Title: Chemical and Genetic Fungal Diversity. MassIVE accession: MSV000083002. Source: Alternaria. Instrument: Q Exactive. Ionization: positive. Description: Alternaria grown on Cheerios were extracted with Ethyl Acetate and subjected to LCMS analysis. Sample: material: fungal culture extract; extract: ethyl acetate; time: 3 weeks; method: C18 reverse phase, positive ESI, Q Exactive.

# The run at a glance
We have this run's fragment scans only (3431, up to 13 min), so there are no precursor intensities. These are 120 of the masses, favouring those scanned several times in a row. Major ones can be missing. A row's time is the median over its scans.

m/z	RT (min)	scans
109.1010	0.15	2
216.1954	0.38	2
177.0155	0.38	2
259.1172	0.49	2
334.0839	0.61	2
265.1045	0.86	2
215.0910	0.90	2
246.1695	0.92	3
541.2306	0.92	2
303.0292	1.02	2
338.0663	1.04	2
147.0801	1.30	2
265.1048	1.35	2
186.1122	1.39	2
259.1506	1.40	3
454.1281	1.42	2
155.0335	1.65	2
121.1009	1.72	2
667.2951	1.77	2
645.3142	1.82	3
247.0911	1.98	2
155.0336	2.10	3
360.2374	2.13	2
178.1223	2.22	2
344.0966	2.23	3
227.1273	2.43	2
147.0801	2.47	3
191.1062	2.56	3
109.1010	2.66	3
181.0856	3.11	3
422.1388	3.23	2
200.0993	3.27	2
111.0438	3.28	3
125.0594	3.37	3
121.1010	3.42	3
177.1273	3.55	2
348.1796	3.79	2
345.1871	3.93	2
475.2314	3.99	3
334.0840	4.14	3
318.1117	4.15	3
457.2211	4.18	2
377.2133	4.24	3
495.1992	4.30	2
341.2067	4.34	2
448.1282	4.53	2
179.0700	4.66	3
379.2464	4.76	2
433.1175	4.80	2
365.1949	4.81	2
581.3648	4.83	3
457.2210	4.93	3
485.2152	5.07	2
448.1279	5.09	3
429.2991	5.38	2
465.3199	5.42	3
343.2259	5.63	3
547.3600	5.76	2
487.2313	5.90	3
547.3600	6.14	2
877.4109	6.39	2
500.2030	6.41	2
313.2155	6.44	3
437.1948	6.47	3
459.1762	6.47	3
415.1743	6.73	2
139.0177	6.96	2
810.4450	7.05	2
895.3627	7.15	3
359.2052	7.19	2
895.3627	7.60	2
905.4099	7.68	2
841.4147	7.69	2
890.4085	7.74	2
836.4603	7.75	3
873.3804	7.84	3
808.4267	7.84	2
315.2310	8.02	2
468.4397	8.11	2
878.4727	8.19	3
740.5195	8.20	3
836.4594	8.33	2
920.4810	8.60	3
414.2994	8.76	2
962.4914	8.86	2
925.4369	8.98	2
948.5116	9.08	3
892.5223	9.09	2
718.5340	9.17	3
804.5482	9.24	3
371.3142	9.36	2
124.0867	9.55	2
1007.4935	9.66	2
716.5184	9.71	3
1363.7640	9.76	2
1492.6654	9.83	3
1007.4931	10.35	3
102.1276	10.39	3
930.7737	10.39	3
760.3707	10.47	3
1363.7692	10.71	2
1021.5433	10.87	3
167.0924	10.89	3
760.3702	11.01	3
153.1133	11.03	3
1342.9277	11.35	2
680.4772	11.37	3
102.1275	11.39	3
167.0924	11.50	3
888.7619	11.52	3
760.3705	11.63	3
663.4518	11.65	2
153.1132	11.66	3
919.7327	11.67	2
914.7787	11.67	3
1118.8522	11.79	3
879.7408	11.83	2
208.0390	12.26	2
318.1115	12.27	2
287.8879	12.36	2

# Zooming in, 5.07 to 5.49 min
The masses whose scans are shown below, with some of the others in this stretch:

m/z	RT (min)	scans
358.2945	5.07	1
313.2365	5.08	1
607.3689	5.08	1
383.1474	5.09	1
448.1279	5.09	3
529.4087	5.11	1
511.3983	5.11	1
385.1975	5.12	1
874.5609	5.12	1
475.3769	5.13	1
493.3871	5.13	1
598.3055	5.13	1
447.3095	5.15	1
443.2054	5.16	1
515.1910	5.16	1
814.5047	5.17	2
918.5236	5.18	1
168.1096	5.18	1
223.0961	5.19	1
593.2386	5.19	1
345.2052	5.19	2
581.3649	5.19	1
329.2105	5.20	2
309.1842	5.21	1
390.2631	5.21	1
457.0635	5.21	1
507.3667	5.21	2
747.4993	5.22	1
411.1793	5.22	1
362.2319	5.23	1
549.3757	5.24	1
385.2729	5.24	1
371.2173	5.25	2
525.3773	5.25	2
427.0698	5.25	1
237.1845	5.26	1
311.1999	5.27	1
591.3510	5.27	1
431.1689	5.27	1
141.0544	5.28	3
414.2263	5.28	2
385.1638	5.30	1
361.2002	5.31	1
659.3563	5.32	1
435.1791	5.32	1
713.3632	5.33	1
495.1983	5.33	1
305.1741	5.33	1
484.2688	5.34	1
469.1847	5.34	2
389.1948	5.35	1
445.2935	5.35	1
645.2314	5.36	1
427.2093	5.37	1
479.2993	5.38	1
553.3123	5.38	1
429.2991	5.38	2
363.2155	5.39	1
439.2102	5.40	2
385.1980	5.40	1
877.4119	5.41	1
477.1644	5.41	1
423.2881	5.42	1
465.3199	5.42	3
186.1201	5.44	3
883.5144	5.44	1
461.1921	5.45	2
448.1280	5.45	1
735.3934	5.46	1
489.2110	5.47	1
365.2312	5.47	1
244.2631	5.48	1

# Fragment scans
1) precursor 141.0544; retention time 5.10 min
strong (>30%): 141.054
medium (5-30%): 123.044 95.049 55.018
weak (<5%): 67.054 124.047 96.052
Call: Ion formula C7H9O3+; adduct and structure open.
Annotated peaks:
m/z 55.018 C3H3O+ loss of C4H6O2
m/z 67.054 C5H7+ loss of C2H2O3
m/z 95.049 C6H7O+ loss of CH2O2
m/z 123.044 C7H7O2+ loss of H2O
m/z 141.054 C7H9O3+ (precursor)

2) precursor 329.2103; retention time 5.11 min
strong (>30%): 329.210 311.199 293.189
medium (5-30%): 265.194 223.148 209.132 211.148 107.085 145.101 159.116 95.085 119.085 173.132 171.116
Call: Ion formula C21H29O3+; adduct and structure open.
Annotated peaks:
m/z 95.085 C7H11+
m/z 107.085 C8H11+
m/z 119.085 C9H11+
m/z 145.101 C11H13+ loss of C10H16O3
m/z 159.116 C12H15+ loss of C9H14O3
m/z 171.116 C13H15+ loss of C8H14O3
m/z 173.132 C13H17+ loss of C8H12O3
m/z 209.132 C16H17+ loss of C5H12O3
m/z 211.148 C16H19+ loss of C5H10O3
m/z 223.148 C17H19+ loss of C4H10O3
m/z 265.194 C20H25+ loss of CH2O2 + H2O
m/z 293.189 C21H25O+ loss of 2 H2O
m/z 311.199 C21H27O2+ loss of H2O
m/z 329.210 C21H29O3+ (precursor)

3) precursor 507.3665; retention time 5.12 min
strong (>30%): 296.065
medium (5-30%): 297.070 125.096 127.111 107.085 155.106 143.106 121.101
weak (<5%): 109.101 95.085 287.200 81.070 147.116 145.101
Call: Ion formula C30H51O6+; adduct and structure open. This scan alone may not settle the call. Some main peaks are unassigned, so the spectrum may be mixed.

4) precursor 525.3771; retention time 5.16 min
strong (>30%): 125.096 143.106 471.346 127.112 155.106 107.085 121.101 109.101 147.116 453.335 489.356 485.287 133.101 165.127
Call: Ion C30H53O7+, likely [M+H]+ of C30H52O7; structure open. Class: Prenol lipids.
Structure candidates for C30H52O7 [M+H]+, most likely first:
Pseudodehydrothyrsiferol, C=C(CCC(O)C1(C)CCC(C(C)(C)O)O1)C1CCC2OC(C3(C)CCC(C(C)(C)O)O3)CCC2(C)O1 (0.08)
CC(CO)C1CCC(C)(C2CCC(C)(C3CCC(C4(C)CCC(C5(C)CCC(C(C)(C)O)O5)O4)O3)O2)O1 (0.03)
not listed (0.89)
Annotated peaks:
m/z 107.085 C8H11+
m/z 109.101 C8H13+
m/z 125.096 C8H13O+
m/z 127.112 C8H15O+
m/z 133.101 C10H13+
m/z 143.106 C8H15O2+
m/z 147.116 C11H15+
m/z 155.106 C9H15O2+
m/z 165.127 C11H17O+
m/z 453.335 C30H45O3+
m/z 471.346 C30H47O4+ loss of 3 H2O
m/z 489.356 C30H49O5+ loss of 2 H2O

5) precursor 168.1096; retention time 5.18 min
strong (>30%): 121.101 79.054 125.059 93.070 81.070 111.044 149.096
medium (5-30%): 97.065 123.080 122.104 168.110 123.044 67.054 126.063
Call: Ion C10H15O2+, likely [M+H]+ of C10H14O2; structure open. What was isolated is the M+1 isotope of that ion.

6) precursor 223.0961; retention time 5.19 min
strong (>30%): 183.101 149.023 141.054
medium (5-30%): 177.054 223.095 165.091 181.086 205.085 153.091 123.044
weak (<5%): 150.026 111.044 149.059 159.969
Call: Ion formula C12H15O4+; adduct and structure open.
Annotated peaks:
m/z 123.044 C7H7O2+ loss of C5H8O2
m/z 141.054 C7H9O3+ loss of C5H6O
m/z 149.023 C8H5O3+ loss of C4H10O
m/z 153.091 C9H13O2+ loss of C3H2O2
m/z 165.091 C10H13O2+ loss of C2H2O2
m/z 177.054 C10H9O3+ loss of C2H6O
m/z 181.086 C10H13O3+ loss of C2H2O
m/z 205.085 C12H13O3+ loss of H2O
m/z 223.095 C12H15O4+ (precursor)

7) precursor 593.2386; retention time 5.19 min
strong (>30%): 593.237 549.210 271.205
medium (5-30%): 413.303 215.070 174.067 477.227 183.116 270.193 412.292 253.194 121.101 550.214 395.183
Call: Ranked ion formulas (unconfirmed): C34H33N4O6+ 0.14.

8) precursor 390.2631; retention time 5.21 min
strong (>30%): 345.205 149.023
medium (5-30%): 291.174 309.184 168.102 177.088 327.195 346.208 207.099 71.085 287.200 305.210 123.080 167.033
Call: Ion formula C23H36NO4+; adduct and structure open.
Annotated peaks:
m/z 71.085 C5H11+
m/z 123.080 C8H11O+
m/z 149.023 C8H5O3+
m/z 167.033 C8H7O4+
m/z 168.102 C9H14NO2+
m/z 287.200 C19H27O2+ loss of C4H9NO2
m/z 291.174 C21H23O+
m/z 305.210 C19H29O3+ loss of C4H7NO
m/z 309.184 C21H25O2+
m/z 327.195 C21H27O3+
m/z 345.205 C21H29O4+ loss of C2H7N

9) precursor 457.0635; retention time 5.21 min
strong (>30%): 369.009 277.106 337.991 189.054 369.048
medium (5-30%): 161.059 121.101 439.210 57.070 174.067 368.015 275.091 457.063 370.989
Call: By mass alone: 57.070 C4H9+.

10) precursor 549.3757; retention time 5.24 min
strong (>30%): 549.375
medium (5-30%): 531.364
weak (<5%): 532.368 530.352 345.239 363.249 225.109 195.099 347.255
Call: Ion formula probably C30H54NaO7+.
Annotated peaks:
m/z 195.099 C9H16NaO3+
m/z 225.109 C10H18NaO4+
m/z 345.239 C20H34NaO3+
m/z 347.255 C20H36NaO3+
m/z 363.249 C20H36NaO4+ loss of C10H18O3
m/z 531.364 C30H52NaO6+ loss of H2O
m/z 549.375 C30H54NaO7+ (precursor)

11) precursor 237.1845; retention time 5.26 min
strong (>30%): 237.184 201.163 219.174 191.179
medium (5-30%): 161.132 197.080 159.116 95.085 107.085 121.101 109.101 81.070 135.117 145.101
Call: Ion formula C15H25O2+; adduct and structure open.
Annotated peaks:
m/z 81.070 C6H9+ loss of C9H16O2
m/z 95.085 C7H11+ loss of C8H14O2
m/z 107.085 C8H11+ loss of C7H14O2
m/z 109.101 C8H13+ loss of C7H12O2
m/z 135.117 C10H15+ loss of C5H10O2
m/z 159.116 C12H15+
m/z 161.132 C12H17+ loss of C3H8O2
m/z 191.179 C14H23+ loss of CH2O2
m/z 201.163 C15H21+ loss of 2 H2O
m/z 219.174 C15H23O+ loss of H2O
m/z 237.184 C15H25O2+ (precursor)

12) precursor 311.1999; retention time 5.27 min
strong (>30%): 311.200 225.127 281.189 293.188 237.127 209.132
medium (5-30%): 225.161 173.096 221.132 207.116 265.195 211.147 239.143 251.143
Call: Ion formula C21H27O2+; adduct and structure open.
Annotated peaks:
m/z 173.096 C12H13O+ loss of C9H14O
m/z 207.116 C16H15+ loss of C5H12O2
m/z 209.132 C16H17+ loss of C5H10O2
m/z 211.147 C16H19+ loss of C5H8O2
m/z 221.132 C17H17+ loss of C4H10O2
m/z 225.127 C16H17O+ loss of C5H10O
m/z 237.127 C17H17O+ loss of C4H10O
m/z 239.143 C17H19O+ loss of C4H8O
m/z 251.143 C18H19O+ loss of C3H8O
m/z 265.195 C20H25+ loss of CH2O2
m/z 281.189 C20H25O+ loss of CH2O
m/z 311.200 C21H27O2+ (precursor)

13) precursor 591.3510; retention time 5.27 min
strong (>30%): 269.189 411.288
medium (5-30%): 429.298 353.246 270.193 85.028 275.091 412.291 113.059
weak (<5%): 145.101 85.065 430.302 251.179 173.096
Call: Ion C33H51O9+, likely [M+H]+ of C33H50O9; structure open.
Annotated peaks:
m/z 85.028 C4H5O2+
m/z 85.065 C5H9O+
m/z 113.059 C6H9O2+
m/z 145.101 C11H13+
m/z 269.189 C19H25O+
m/z 275.091 C15H15O5+
m/z 353.246 C24H33O2+
m/z 411.288 C27H39O3+ loss of C6H12O6
m/z 429.298 C27H41O4+ loss of C6H10O5

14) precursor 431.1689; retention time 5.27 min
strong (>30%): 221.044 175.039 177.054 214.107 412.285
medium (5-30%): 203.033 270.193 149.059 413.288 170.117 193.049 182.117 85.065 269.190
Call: Ion C23H27O8+, likely [M+H]+ of C23H26O8; structure open.
Annotated peaks:
m/z 85.065 C5H9O+
m/z 149.059 C9H9O2+
m/z 175.039 C10H7O3+
m/z 177.054 C10H9O3+
m/z 193.049 C10H9O4+
m/z 203.033 C11H7O4+
m/z 221.044 C11H9O5+
m/z 269.190 C19H25O+ loss of C4H2O7

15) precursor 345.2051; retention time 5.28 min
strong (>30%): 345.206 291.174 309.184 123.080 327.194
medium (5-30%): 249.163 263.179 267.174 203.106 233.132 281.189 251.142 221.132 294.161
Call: Ion formula C21H29O4+; adduct and structure open. Class: Steroids and steroid derivatives.
Annotated peaks:
m/z 123.080 C8H11O+
m/z 203.106 C13H15O2+ loss of C8H14O2
m/z 233.132 C18H17+
m/z 249.163 C19H21+
m/z 251.142 C18H19O+
m/z 263.179 C20H23+
m/z 267.174 C19H23O+ loss of C2H6O3
m/z 281.189 C20H25O+ loss of CH2O2 + H2O
m/z 291.174 C21H23O+ loss of 3 H2O
m/z 294.161 C20H22O2+•
m/z 309.184 C21H25O2+ loss of 2 H2O
m/z 327.194 C21H27O3+ loss of H2O
m/z 345.206 C21H29O4+ (precursor)

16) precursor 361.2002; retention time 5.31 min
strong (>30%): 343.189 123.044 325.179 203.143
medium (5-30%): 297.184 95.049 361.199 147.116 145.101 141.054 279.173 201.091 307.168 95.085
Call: Ion formula C21H29O5+; adduct and structure open.
Annotated peaks:
m/z 95.049 C6H7O+
m/z 95.085 C7H11+
m/z 123.044 C7H7O2+
m/z 141.054 C7H9O3+
m/z 145.101 C11H13+
m/z 147.116 C11H15+
m/z 201.091 C13H13O2+ loss of C8H16O3
m/z 203.143 C14H19O+ loss of C7H10O4
m/z 279.173 C20H23O+
m/z 297.184 C20H25O2+ loss of CH2O2 + H2O
m/z 307.168 C21H23O2+ loss of 3 H2O
m/z 325.179 C21H25O3+ loss of 2 H2O
m/z 343.189 C21H27O4+ loss of H2O
m/z 361.199 C21H29O5+ (precursor)

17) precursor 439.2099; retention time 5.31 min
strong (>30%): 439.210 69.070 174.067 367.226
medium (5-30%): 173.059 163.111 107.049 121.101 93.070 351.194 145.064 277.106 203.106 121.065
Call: Ion formula C26H31O6+; adduct and structure open.
Annotated peaks:
m/z 69.070 C5H9+
m/z 93.070 C7H9+
m/z 107.049 C7H7O+
m/z 121.065 C8H9O+
m/z 145.064 C10H9O+
m/z 163.111 C11H15O+
m/z 173.059 C11H9O2+
m/z 174.067 C11H10O2+•
m/z 203.106 C13H15O2+
m/z 277.106 C15H17O5+ loss of C11H14O
m/z 351.194 C23H27O3+ loss of C3H4O3
m/z 367.226 C24H31O3+ loss of C2O3
m/z 439.210 C26H31O6+ (precursor)

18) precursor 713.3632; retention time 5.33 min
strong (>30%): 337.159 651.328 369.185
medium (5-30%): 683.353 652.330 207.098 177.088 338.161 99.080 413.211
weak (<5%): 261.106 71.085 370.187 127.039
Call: Losses from the precursor: CH2O to 683.353. By mass alone: 99.080 C6H11O+.

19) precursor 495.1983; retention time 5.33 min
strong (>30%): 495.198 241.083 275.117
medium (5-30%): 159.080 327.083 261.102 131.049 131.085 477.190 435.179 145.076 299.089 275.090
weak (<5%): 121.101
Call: Ion C26H32NaO8+, likely [M+Na]+ of C26H32O8; structure open. This scan alone may not settle the call.
Annotated peaks:
m/z 131.049 C9H7O+
m/z 131.085 C10H11+
m/z 159.080 C11H11O+
m/z 241.083 C13H14NaO3+
m/z 275.090 C15H15O5+
m/z 299.089 C15H16NaO5+ loss of C11H16O3
m/z 327.083 C16H16NaO6+ loss of C10H16O2
m/z 435.179 C26H27O6+
m/z 495.198 C26H32NaO8+ (precursor)

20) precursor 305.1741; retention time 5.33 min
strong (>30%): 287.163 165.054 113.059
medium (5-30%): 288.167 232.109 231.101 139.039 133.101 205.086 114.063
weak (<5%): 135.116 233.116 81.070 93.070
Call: Ion formula C18H25O4+; adduct and structure open.
Annotated peaks:
m/z 81.070 C6H9+
m/z 113.059 C6H9O2+ loss of C12H16O2
m/z 133.101 C10H13+ loss of C8H12O4
m/z 135.116 C10H15+ loss of C8H10O4
m/z 139.039 C7H7O3+ loss of C11H18O
m/z 165.054 C9H9O3+ loss of C9H16O
m/z 205.086 C12H13O3+ loss of C6H12O
m/z 231.101 C14H15O3+ loss of C4H10O
m/z 233.116 C14H17O3+ loss of C4H8O
m/z 287.163 C18H23O3+ loss of H2O

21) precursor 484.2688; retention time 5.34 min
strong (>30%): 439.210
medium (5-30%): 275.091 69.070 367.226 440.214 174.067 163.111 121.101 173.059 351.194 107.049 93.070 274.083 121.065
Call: Ion formula probably C28H38NO6+. This scan alone may not settle the call.
Annotated peaks:
m/z 69.070 C5H9+
m/z 93.070 C7H9+
m/z 107.049 C7H7O+
m/z 121.065 C8H9O+
m/z 163.111 C11H15O+
m/z 173.059 C11H9O2+
m/z 174.067 C11H10O2+•
m/z 275.091 C15H15O5+
m/z 351.194 C23H27O3+ loss of C5H11NO3
m/z 367.226 C24H31O3+ loss of C4H7NO3
m/z 439.210 C26H31O6+ loss of C2H7N

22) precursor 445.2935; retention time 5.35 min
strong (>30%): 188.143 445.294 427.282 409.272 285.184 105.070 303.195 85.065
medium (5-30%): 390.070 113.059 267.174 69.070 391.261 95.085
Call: Ion C27H41O5+, likely [M+H]+ of C27H40O5; structure open.
Annotated peaks:
m/z 69.070 C5H9+
m/z 85.065 C5H9O+
m/z 95.085 C7H11+
m/z 105.070 C8H9+
m/z 113.059 C6H9O2+
m/z 267.174 C19H23O+ loss of C8H18O4
m/z 285.184 C19H25O2+ loss of C8H16O3
m/z 303.195 C19H27O3+ loss of C8H14O2
m/z 391.261 C27H35O2+ loss of 3 H2O
m/z 409.272 C27H37O3+ loss of 2 H2O
m/z 427.282 C27H39O4+ loss of H2O
m/z 445.294 C27H41O5+ (precursor)

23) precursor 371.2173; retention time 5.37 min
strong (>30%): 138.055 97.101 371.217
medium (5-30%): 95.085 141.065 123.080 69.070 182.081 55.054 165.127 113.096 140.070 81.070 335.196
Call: Ion C21H32NaO4+, likely [M+Na]+ of C21H32O4; structure open. This scan alone may not settle the call.
Annotated peaks:
m/z 55.054 C4H7+
m/z 69.070 C5H9+
m/z 81.070 C6H9+
m/z 95.085 C7H11+
m/z 97.101 C7H13+
m/z 113.096 C7H13O+
m/z 123.080 C8H11O+
m/z 165.127 C11H17O+
m/z 371.217 C21H32NaO4+ (precursor)

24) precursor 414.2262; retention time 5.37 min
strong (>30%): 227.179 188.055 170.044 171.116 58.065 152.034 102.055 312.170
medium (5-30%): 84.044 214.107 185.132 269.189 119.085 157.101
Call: Ion C24H32NO5+, likely [M+H]+ of C24H31NO5; structure open.
Annotated peaks:
m/z 58.065 C3H8N+
m/z 84.044 C4H6NO+
m/z 102.055 C4H8NO2+
m/z 119.085 C9H11+
m/z 152.034 C7H6NO3+
m/z 157.101 C12H13+
m/z 170.044 C7H8NO4+
m/z 171.116 C13H15+
m/z 185.132 C14H17+
m/z 188.055 C7H10NO5+
m/z 214.107 C10H16NO4+
m/z 227.179 C17H23+ loss of C7H9NO5
m/z 269.189 C19H25O+ loss of C5H7NO4

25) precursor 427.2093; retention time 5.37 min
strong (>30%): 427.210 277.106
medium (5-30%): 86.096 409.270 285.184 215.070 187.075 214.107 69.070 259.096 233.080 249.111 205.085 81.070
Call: By mass alone: 86.096 C5H12N+, 81.070 C6H9+, 69.070 C5H9+. Possible markers: 86.096 (leucine or isoleucine immonium).

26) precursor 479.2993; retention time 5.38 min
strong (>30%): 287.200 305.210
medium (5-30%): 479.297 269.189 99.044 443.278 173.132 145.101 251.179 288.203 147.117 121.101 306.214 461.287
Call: Ion formula C27H43O7+; adduct and structure open.
Annotated peaks:
m/z 99.044 C5H7O2+
m/z 145.101 C11H13+
m/z 147.117 C11H15+
m/z 173.132 C13H17+
m/z 251.179 C19H23+
m/z 269.189 C19H25O+
m/z 287.200 C19H27O2+ loss of C8H16O5
m/z 305.210 C19H29O3+ loss of C8H14O4
m/z 443.278 C27H39O5+ loss of 2 H2O
m/z 461.287 C27H41O6+ loss of H2O
m/z 479.297 C27H43O7+ (precursor)

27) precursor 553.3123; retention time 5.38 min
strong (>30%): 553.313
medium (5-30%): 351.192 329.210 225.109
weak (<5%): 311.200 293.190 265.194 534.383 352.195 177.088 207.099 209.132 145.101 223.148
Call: Ion formula probably C31H46NaO7+. This ion alone may not settle the call.
Annotated peaks:
m/z 145.101 C11H13+
m/z 177.088 C9H14NaO2+
m/z 207.099 C10H16NaO3+
m/z 209.132 C16H17+
m/z 223.148 C17H19+
m/z 225.109 C10H18NaO4+
m/z 265.194 C20H25+
m/z 293.190 C21H25O+
m/z 311.200 C21H27O2+
m/z 329.210 C21H29O3+
m/z 351.192 C21H28NaO3+
m/z 553.313 C31H46NaO7+ (precursor)

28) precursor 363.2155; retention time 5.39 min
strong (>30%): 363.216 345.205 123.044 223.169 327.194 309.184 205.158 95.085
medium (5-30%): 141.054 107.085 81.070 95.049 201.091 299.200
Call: Ion formula C21H31O5+; adduct and structure open.
Annotated peaks:
m/z 81.070 C6H9+
m/z 95.049 C6H7O+
m/z 95.085 C7H11+
m/z 107.085 C8H11+
m/z 123.044 C7H7O2+
m/z 141.054 C7H9O3+
m/z 201.091 C13H13O2+ loss of C8H18O3
m/z 205.158 C14H21O+ loss of C7H10O4
m/z 223.169 C14H23O2+ loss of C7H8O3
m/z 299.200 C20H27O2+ loss of CH2O2 + H2O
m/z 309.184 C21H25O2+ loss of 3 H2O
m/z 327.194 C21H27O3+ loss of 2 H2O
m/z 345.205 C21H29O4+ loss of H2O
m/z 363.216 C21H31O5+ (precursor)

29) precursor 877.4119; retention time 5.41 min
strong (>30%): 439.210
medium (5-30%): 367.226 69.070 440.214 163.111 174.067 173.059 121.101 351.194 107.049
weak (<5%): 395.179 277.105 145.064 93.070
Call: Ion formula probably C52H61O12+. This ion alone may not settle the call.
Annotated peaks:
m/z 69.070 C5H9+
m/z 107.049 C7H7O+
m/z 163.111 C11H15O+
m/z 173.059 C11H9O2+
m/z 174.067 C11H10O2+•
m/z 351.194 C23H27O3+
m/z 367.226 C24H31O3+
m/z 395.179 C31H23+
m/z 439.210 C26H31O6+

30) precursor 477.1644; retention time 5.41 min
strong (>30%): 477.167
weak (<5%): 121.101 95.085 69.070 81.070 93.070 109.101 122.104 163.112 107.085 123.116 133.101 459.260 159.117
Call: Ion formula probably C24H31KNaO6+. This ion alone may not settle the call.
Annotated peaks:
m/z 69.070 C5H9+
m/z 81.070 C6H9+
m/z 93.070 C7H9+
m/z 95.085 C7H11+
m/z 107.085 C8H11+
m/z 109.101 C8H13+
m/z 123.116 C9H15+
m/z 133.101 C10H13+
m/z 159.117 C12H15+
m/z 163.112 C11H15O+
m/z 477.167 C24H31KNaO6+ (precursor)

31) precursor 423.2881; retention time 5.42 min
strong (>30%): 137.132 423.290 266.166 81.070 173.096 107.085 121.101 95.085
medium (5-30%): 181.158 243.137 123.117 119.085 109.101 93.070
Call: Ion formula probably C28H39O3+.
Annotated peaks:
m/z 81.070 C6H9+
m/z 93.070 C7H9+
m/z 95.085 C7H11+
m/z 107.085 C8H11+
m/z 109.101 C8H13+
m/z 119.085 C9H11+
m/z 123.117 C9H15+
m/z 137.132 C10H17+
m/z 173.096 C12H13O+
m/z 181.158 C12H21O+
m/z 243.137 C16H19O2+ loss of C12H20O
m/z 266.166 C19H22O+•
m/z 423.290 C28H39O3+ (precursor)

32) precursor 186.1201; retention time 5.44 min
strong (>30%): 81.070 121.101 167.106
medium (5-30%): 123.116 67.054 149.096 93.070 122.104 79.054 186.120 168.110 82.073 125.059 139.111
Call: Ion C10H17O3+, likely [M+H]+ of C10H16O3; structure open. What was isolated is the M+1 isotope of that ion.

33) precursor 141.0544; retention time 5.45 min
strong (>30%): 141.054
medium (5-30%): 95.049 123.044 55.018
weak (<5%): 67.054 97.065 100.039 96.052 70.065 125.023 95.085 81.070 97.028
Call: Ion formula C7H9O3+; adduct and structure open.
Annotated peaks:
m/z 55.018 C3H3O+ loss of C4H6O2
m/z 67.054 C5H7+ loss of C2H2O3
m/z 95.049 C6H7O+ loss of CH2O2
m/z 97.065 C6H9O+ loss of CO2
m/z 123.044 C7H7O2+ loss of H2O
m/z 125.023 C6H5O3+ loss of CH4
m/z 141.054 C7H9O3+ (precursor)

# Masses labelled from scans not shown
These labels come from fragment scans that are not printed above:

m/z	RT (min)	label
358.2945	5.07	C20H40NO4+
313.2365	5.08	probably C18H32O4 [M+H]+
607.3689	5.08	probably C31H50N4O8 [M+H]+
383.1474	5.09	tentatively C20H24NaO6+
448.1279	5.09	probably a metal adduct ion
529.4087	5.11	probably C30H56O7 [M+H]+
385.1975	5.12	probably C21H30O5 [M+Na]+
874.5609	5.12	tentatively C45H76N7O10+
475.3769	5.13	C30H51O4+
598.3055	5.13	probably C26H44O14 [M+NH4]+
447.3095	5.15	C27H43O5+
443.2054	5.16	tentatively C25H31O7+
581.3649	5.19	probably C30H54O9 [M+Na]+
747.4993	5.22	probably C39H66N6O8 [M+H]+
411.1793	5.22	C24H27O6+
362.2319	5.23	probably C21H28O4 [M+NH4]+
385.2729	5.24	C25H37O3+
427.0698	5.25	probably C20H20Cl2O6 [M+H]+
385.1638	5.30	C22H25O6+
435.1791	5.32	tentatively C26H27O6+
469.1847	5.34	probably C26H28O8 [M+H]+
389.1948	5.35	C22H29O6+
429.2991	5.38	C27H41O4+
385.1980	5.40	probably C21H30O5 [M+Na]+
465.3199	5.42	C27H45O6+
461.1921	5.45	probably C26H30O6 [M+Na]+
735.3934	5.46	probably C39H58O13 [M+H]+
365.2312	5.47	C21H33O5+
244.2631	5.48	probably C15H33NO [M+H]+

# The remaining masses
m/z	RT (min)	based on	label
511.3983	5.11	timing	probably [M+H-H2O]+ of the molecule that gives 529.4087 (C30H56O7)
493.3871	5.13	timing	probably [M+H-2H2O]+ of the molecule that gives 529.4087 (C30H56O7)
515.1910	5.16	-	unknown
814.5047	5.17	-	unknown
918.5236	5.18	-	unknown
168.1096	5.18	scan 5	perhaps an isotope peak of C10H15O2+
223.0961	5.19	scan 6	C12H15O4+
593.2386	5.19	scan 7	unknown
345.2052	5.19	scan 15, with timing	probably [M+H]+ of the molecule that gives 362.2319 (C21H28O4)
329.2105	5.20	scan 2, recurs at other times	C21H29O3+ (perhaps background, or a peak's tail)
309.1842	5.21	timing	probably [M+H-2H2O]+ of the molecule that gives 362.2319 (C21H28O4)
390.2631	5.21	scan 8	C23H36NO4+
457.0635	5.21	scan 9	unknown
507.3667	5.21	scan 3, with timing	probably [M+H-H2O]+ of the molecule that gives 525.3773 (C30H52O7)
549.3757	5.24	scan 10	tentatively C30H54NaO7+
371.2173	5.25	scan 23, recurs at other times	probably C21H32O4 [M+Na]+ (perhaps background, or a peak's tail)
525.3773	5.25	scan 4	probably C30H52O7 [M+H]+
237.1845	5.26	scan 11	C15H25O2+
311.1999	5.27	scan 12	C21H27O2+
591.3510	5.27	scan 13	probably C33H50O9 [M+H]+
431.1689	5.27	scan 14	probably C23H26O8 [M+H]+
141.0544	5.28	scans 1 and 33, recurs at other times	C7H9O3+ (perhaps background, or a peak's tail)
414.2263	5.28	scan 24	probably C24H31NO5 [M+H]+
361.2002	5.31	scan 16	C21H29O5+
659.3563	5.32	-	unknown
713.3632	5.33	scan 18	unknown
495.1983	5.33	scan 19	probably C26H32O8 [M+Na]+
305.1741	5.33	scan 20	C18H25O4+
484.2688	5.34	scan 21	tentatively C28H38NO6+
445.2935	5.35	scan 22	probably C27H40O5 [M+H]+
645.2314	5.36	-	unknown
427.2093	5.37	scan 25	unknown
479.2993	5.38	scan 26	C27H43O7+
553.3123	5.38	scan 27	tentatively C31H46NaO7+
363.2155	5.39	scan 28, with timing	probably [M+H]+ of the molecule that gives 385.1980 (C21H30O5)
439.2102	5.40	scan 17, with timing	probably [M+H]+ of the molecule that gives 461.1921 (C26H30O6)
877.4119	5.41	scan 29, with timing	probably [2M+H]+ of the molecule that gives 461.1921 (C26H30O6)
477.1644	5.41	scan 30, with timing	tentatively C24H31KNaO6+, though it may just be [M+K]+ of the molecule that gives 461.1921 (C26H30O6)
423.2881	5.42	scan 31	tentatively C28H39O3+
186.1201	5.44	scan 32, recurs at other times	perhaps an isotope peak of C10H17O3+ (perhaps background, or a peak's tail)
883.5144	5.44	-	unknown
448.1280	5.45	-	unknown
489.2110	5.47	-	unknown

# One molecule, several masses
- At 5.11 min, 3 masses probably come from one molecule, C30H56O7: 529.4087 [M+H]+, 511.3983 [M+H-H2O]+ and 493.3871 [M+H-2H2O]+.
- At 5.23 min, 3 masses probably come from one molecule, C21H28O4: 362.2319 [M+NH4]+, 345.2052 [M+H]+ and 309.1842 [M+H-2H2O]+.
- At 5.25 min, 2 masses probably come from one molecule, C30H52O7: 525.3773 [M+H]+ and 507.3667 [M+H-H2O]+.
- At 5.40 min, 2 masses probably come from one molecule, C21H30O5: 385.1980 [M+Na]+ and 363.2155 [M+H]+.
- At 5.45 min, 3 masses probably come from one molecule, C26H30O6: 461.1921 [M+Na]+, 439.2102 [M+H]+ and 877.4119 [2M+H]+.